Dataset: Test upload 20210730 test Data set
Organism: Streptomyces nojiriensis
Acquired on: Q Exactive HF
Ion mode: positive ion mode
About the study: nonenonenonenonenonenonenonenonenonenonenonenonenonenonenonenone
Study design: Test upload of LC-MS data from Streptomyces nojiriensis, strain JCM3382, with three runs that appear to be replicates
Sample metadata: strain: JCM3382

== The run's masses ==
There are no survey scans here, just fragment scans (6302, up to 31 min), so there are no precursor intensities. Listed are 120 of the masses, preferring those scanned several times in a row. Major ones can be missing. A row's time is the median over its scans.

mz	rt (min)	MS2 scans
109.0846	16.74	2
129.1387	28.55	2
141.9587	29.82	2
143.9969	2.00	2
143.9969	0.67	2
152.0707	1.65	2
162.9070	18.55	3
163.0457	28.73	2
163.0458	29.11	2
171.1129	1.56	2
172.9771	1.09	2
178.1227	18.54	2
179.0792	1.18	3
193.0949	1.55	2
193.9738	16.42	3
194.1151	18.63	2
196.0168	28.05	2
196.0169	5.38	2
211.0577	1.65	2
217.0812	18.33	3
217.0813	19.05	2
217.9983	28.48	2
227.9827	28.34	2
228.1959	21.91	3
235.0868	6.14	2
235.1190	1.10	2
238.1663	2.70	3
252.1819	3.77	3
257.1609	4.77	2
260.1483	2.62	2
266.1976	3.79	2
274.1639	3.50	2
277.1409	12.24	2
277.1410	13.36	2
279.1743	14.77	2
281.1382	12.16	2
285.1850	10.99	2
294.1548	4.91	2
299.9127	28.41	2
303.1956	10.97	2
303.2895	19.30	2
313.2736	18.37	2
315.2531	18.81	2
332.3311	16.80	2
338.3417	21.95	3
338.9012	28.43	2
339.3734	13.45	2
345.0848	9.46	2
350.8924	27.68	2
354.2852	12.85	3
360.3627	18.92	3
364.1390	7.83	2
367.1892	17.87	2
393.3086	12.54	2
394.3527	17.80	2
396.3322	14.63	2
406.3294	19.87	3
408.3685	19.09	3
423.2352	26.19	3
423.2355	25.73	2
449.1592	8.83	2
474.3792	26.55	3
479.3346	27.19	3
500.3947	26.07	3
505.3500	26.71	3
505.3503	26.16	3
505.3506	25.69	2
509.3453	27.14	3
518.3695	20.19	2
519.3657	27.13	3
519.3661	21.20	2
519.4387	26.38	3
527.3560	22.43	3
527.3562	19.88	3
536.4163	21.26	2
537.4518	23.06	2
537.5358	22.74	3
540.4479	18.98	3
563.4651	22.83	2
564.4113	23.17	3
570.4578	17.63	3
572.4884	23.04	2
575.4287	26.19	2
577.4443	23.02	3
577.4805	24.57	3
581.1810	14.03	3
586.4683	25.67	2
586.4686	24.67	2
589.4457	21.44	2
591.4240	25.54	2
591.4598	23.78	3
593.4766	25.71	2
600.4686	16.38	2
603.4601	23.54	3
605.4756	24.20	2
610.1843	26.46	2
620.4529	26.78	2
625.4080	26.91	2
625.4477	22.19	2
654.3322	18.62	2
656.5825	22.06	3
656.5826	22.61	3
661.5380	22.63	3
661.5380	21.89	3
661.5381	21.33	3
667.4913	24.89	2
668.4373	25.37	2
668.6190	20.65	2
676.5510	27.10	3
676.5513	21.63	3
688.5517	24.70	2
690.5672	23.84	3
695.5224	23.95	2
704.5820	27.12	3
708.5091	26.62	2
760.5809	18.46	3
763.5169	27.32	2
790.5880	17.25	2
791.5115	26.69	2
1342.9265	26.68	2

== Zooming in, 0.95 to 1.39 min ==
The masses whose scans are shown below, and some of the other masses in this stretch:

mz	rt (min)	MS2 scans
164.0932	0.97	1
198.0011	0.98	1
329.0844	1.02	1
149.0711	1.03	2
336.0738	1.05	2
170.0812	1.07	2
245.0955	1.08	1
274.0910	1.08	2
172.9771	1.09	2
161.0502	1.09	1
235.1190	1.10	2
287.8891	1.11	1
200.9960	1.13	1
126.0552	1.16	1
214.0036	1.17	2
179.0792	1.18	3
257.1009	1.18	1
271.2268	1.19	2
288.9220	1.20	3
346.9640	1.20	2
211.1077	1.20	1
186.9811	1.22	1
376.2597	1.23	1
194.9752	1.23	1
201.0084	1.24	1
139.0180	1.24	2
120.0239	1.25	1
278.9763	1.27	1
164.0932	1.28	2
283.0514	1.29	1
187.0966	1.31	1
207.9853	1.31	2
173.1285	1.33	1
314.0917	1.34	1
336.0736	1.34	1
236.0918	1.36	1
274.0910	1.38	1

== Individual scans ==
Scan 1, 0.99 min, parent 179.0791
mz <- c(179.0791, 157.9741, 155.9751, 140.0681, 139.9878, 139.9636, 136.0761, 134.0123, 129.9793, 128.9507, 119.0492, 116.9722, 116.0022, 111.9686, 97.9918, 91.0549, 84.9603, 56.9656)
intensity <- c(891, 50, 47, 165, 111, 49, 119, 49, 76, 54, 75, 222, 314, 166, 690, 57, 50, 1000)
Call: No annotation.

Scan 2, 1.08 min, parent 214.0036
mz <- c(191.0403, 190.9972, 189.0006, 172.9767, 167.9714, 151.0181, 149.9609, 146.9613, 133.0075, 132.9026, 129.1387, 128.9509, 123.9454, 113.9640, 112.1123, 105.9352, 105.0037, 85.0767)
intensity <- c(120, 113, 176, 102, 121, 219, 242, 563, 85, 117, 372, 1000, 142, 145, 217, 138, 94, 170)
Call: Reads as iron adduct ion (FeC6H10N2O3+). (p = 0.85)

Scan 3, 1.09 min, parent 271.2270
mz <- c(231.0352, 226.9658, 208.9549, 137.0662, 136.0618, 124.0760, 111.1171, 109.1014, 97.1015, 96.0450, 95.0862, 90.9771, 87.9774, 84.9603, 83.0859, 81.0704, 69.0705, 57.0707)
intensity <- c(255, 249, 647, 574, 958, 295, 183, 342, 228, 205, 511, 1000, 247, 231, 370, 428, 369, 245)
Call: Tentative composition C16H31O3+. Some main peaks are unassigned, so the spectrum may be mixed.

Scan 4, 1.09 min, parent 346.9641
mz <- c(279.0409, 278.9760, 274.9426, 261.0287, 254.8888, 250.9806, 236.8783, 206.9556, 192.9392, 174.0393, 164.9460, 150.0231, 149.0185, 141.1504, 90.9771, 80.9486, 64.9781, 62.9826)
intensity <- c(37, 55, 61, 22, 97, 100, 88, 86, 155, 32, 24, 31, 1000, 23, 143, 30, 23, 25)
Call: Likely inorganic or metal-containing ion. (p = 0.80)

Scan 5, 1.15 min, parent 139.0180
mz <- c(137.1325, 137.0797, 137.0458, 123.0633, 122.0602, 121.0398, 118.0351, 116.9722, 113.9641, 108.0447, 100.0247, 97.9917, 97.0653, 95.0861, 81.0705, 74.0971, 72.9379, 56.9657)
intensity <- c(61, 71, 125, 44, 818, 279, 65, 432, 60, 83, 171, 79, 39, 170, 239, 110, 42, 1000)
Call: Unknown.

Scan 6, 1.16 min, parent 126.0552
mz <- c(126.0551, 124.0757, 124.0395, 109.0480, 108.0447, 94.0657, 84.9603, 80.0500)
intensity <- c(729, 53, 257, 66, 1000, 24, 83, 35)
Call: Composition C6H8NO2+; not identified further. (p = 1.00).
Peaks:
- m/z 126.0551 precursor
- m/z 108.0447 C6H6NO+

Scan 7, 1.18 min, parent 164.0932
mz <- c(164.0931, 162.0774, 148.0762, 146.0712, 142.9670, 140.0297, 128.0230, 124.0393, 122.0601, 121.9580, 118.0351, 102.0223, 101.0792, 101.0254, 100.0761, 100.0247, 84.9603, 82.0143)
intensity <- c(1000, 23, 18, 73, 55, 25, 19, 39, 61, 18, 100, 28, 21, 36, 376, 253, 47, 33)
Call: Tentative composition C7H10N5+. This spectrum alone may not be enough to confirm it.

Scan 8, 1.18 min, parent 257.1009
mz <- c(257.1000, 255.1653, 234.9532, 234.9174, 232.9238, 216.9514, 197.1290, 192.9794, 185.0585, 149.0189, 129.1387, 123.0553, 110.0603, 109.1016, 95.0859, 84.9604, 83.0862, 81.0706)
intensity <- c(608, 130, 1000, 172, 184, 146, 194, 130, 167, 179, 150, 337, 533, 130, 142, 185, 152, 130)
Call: By mass alone: 123.0553 C6H7N2O+, 110.0603 C6H8NO+, 109.1016 C8H13+, 95.0859 C7H11+, 83.0862 C6H11+.

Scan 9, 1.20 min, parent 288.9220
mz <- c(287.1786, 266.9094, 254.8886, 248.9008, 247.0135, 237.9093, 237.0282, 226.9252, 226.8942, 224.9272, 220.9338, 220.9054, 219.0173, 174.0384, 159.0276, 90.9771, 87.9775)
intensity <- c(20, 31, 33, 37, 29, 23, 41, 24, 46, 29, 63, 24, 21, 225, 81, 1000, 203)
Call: Likely inorganic or metal-containing ion. (p = 0.65)

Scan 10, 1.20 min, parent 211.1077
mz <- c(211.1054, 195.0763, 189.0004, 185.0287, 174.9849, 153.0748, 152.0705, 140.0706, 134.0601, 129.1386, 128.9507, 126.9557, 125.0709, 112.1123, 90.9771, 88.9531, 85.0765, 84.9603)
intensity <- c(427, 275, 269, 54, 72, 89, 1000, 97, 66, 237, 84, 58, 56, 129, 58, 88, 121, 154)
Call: Tentative composition C10H15N2O3+. (p = 0.83).
Peaks:
- m/z 195.0763 C9H11N2O3+
- m/z 152.0705 C8H10NO2+
- m/z 140.0706 C7H10NO2+
- m/z 134.0601 C8H8NO+
- m/z 125.0709 C6H9N2O+
- m/z 112.1123 C7H14N+
- m/z 85.0765 C4H9N2+

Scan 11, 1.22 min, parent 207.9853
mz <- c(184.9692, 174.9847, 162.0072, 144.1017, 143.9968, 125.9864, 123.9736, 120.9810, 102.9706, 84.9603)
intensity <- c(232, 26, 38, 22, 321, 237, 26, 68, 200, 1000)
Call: Likely inorganic or metal-containing ion. (p = 0.80)

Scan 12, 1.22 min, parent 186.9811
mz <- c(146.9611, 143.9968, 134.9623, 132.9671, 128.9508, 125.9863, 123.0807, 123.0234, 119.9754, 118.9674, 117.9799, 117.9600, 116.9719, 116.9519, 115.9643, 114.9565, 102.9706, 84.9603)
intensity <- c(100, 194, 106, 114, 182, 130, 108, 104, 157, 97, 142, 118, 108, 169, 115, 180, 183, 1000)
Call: Likely inorganic or metal-containing ion. (p = 0.80)

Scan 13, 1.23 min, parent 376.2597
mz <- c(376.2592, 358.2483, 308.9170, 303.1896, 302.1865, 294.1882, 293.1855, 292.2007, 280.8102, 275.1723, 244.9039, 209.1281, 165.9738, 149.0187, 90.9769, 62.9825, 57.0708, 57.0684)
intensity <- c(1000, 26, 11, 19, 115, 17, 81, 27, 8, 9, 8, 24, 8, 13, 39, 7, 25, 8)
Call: Tentative composition C21H34N3O3+. This scan alone may not settle the call.

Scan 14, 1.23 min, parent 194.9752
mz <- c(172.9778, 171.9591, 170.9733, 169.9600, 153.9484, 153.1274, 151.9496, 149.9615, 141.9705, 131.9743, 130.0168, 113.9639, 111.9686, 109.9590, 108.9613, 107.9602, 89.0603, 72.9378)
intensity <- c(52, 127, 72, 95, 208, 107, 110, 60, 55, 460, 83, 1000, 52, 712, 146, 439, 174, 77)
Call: Likely inorganic or metal-containing ion. (p = 0.80)

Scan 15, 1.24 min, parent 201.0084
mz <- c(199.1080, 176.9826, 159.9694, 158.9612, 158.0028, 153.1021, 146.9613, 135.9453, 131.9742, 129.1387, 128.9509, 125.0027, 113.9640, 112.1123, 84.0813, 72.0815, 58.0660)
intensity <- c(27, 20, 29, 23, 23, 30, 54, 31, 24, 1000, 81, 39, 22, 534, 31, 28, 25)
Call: Reads as iron adduct ion (FeC6H11NO3+). (p = 0.96)

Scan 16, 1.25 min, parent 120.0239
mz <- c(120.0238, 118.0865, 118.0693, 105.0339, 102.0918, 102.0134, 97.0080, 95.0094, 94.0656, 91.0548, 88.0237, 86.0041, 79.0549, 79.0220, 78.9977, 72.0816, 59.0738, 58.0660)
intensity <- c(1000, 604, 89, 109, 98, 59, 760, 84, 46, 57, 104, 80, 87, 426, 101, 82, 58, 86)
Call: No confident match or formula.

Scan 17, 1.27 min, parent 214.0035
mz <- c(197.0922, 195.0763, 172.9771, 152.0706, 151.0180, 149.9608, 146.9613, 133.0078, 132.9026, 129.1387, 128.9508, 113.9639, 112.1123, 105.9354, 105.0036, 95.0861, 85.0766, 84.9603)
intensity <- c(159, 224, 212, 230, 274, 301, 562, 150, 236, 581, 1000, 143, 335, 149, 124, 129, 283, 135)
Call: Reads as iron adduct ion (FeC6H10N2O3+). (p = 0.85)

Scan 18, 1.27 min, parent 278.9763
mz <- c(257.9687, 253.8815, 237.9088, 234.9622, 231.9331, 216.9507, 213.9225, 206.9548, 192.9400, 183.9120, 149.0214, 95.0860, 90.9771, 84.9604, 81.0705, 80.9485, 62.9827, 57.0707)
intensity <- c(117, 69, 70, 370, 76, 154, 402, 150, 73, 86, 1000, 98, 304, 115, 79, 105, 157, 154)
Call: Likely inorganic or metal-containing ion. (p = 0.80)

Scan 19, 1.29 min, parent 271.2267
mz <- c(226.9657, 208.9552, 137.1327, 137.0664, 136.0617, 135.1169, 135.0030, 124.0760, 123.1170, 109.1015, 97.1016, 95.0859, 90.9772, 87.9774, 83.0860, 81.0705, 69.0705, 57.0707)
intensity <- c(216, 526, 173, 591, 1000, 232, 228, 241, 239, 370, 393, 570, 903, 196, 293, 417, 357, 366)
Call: Tentative composition C16H31O3+. (p = 0.65).
Peaks:
- m/z 137.1327 C10H17+
- m/z 135.1169 C10H15+
- m/z 123.1170 C9H15+
- m/z 109.1015 C8H13+
- m/z 97.1016 C7H13+
- m/z 95.0859 C7H11+
- m/z 83.0860 C6H11+
- m/z 81.0705 C6H9+
- m/z 69.0705 C5H9+
- m/z 57.0707 C4H9+

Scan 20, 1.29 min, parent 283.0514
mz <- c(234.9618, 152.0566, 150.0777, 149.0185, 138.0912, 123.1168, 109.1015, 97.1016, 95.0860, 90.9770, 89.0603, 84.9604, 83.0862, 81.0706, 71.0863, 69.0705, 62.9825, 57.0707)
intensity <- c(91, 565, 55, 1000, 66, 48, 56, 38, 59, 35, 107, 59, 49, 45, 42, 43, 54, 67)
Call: Unassigned.

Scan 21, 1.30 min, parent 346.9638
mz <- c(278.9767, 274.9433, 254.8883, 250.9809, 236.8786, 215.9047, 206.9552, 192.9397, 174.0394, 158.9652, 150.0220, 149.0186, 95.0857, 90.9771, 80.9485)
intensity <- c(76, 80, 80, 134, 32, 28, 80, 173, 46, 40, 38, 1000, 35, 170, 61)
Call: Likely inorganic or metal-containing ion. (p = 0.80)

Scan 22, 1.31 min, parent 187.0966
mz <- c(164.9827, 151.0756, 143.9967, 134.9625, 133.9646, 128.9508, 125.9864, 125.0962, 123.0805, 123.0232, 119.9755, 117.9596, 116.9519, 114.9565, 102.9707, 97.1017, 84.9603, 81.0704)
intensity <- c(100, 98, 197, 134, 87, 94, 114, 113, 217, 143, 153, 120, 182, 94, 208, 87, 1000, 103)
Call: Ion C9H15O4+, likely [M+H]+ of C9H14O4; structure open. Some main peaks are unassigned, so the spectrum may be mixed.

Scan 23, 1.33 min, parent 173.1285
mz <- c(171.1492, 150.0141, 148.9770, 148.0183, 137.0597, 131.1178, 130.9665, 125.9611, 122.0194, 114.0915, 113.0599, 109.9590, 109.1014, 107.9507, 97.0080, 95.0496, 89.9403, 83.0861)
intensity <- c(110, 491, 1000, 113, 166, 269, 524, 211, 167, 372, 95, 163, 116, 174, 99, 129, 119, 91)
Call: Tentative composition C8H17N2O2+. Some main peaks are unassigned, so the spectrum may be mixed.

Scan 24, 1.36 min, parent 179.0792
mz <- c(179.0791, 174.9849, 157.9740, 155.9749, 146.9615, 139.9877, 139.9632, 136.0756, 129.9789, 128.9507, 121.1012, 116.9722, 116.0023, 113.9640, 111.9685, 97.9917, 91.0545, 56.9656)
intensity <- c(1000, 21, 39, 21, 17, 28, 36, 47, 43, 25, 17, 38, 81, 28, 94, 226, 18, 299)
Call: Unknown.

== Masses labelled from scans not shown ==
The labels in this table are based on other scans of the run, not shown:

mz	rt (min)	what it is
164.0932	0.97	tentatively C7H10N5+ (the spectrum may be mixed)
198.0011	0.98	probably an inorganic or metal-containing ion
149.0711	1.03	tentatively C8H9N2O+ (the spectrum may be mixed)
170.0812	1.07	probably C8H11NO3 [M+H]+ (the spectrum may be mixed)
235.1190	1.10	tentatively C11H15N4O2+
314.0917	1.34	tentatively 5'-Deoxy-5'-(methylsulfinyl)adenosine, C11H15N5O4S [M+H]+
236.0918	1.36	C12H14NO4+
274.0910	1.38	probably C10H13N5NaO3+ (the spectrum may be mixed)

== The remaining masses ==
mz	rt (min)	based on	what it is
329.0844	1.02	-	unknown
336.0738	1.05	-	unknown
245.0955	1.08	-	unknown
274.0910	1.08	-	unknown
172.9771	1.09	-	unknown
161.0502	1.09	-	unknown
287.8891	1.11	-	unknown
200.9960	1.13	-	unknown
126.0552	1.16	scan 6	C6H8NO2+
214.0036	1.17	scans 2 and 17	probably an iron adduct ion
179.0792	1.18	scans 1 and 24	unknown
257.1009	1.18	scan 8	unknown
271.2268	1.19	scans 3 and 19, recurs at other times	tentatively C16H31O3+ (the spectrum may be mixed) (perhaps background, or a peak's tail)
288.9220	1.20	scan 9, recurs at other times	probably an inorganic or metal-containing ion (perhaps background, or a peak's tail)
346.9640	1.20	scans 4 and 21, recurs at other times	probably an inorganic or metal-containing ion (perhaps background, or a peak's tail)
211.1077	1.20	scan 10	tentatively C10H15N2O3+
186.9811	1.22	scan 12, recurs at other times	probably an inorganic or metal-containing ion (perhaps background, or a peak's tail)
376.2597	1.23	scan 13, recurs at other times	tentatively C21H34N3O3+ (perhaps background, or a peak's tail)
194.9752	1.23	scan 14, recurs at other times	probably an inorganic or metal-containing ion (perhaps background, or a peak's tail)
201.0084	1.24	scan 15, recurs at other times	probably an iron adduct ion (perhaps background, or a peak's tail)
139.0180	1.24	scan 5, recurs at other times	unknown (perhaps background, or a peak's tail)
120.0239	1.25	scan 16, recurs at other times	unknown (perhaps background, or a peak's tail)
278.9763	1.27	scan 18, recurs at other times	probably an inorganic or metal-containing ion (perhaps background, or a peak's tail)
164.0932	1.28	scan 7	tentatively C7H10N5+
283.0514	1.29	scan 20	unknown
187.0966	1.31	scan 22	probably C9H14O4 [M+H]+ (the spectrum may be mixed)
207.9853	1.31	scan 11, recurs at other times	probably an inorganic or metal-containing ion (perhaps background, or a peak's tail)
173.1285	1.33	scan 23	tentatively C8H17N2O2+ (the spectrum may be mixed)
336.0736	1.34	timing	probably [M+Na]+ of the molecule that gives 314.0917 (tentatively 5'-Deoxy-5'-(methylsulfinyl)adenosine)

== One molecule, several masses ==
- At 1.34 min, 2 masses probably come from one molecule, tentatively 5'-Deoxy-5'-(methylsulfinyl)adenosine (C11H15N5O4S): 314.0917 [M+H]+ and 336.0736 [M+Na]+.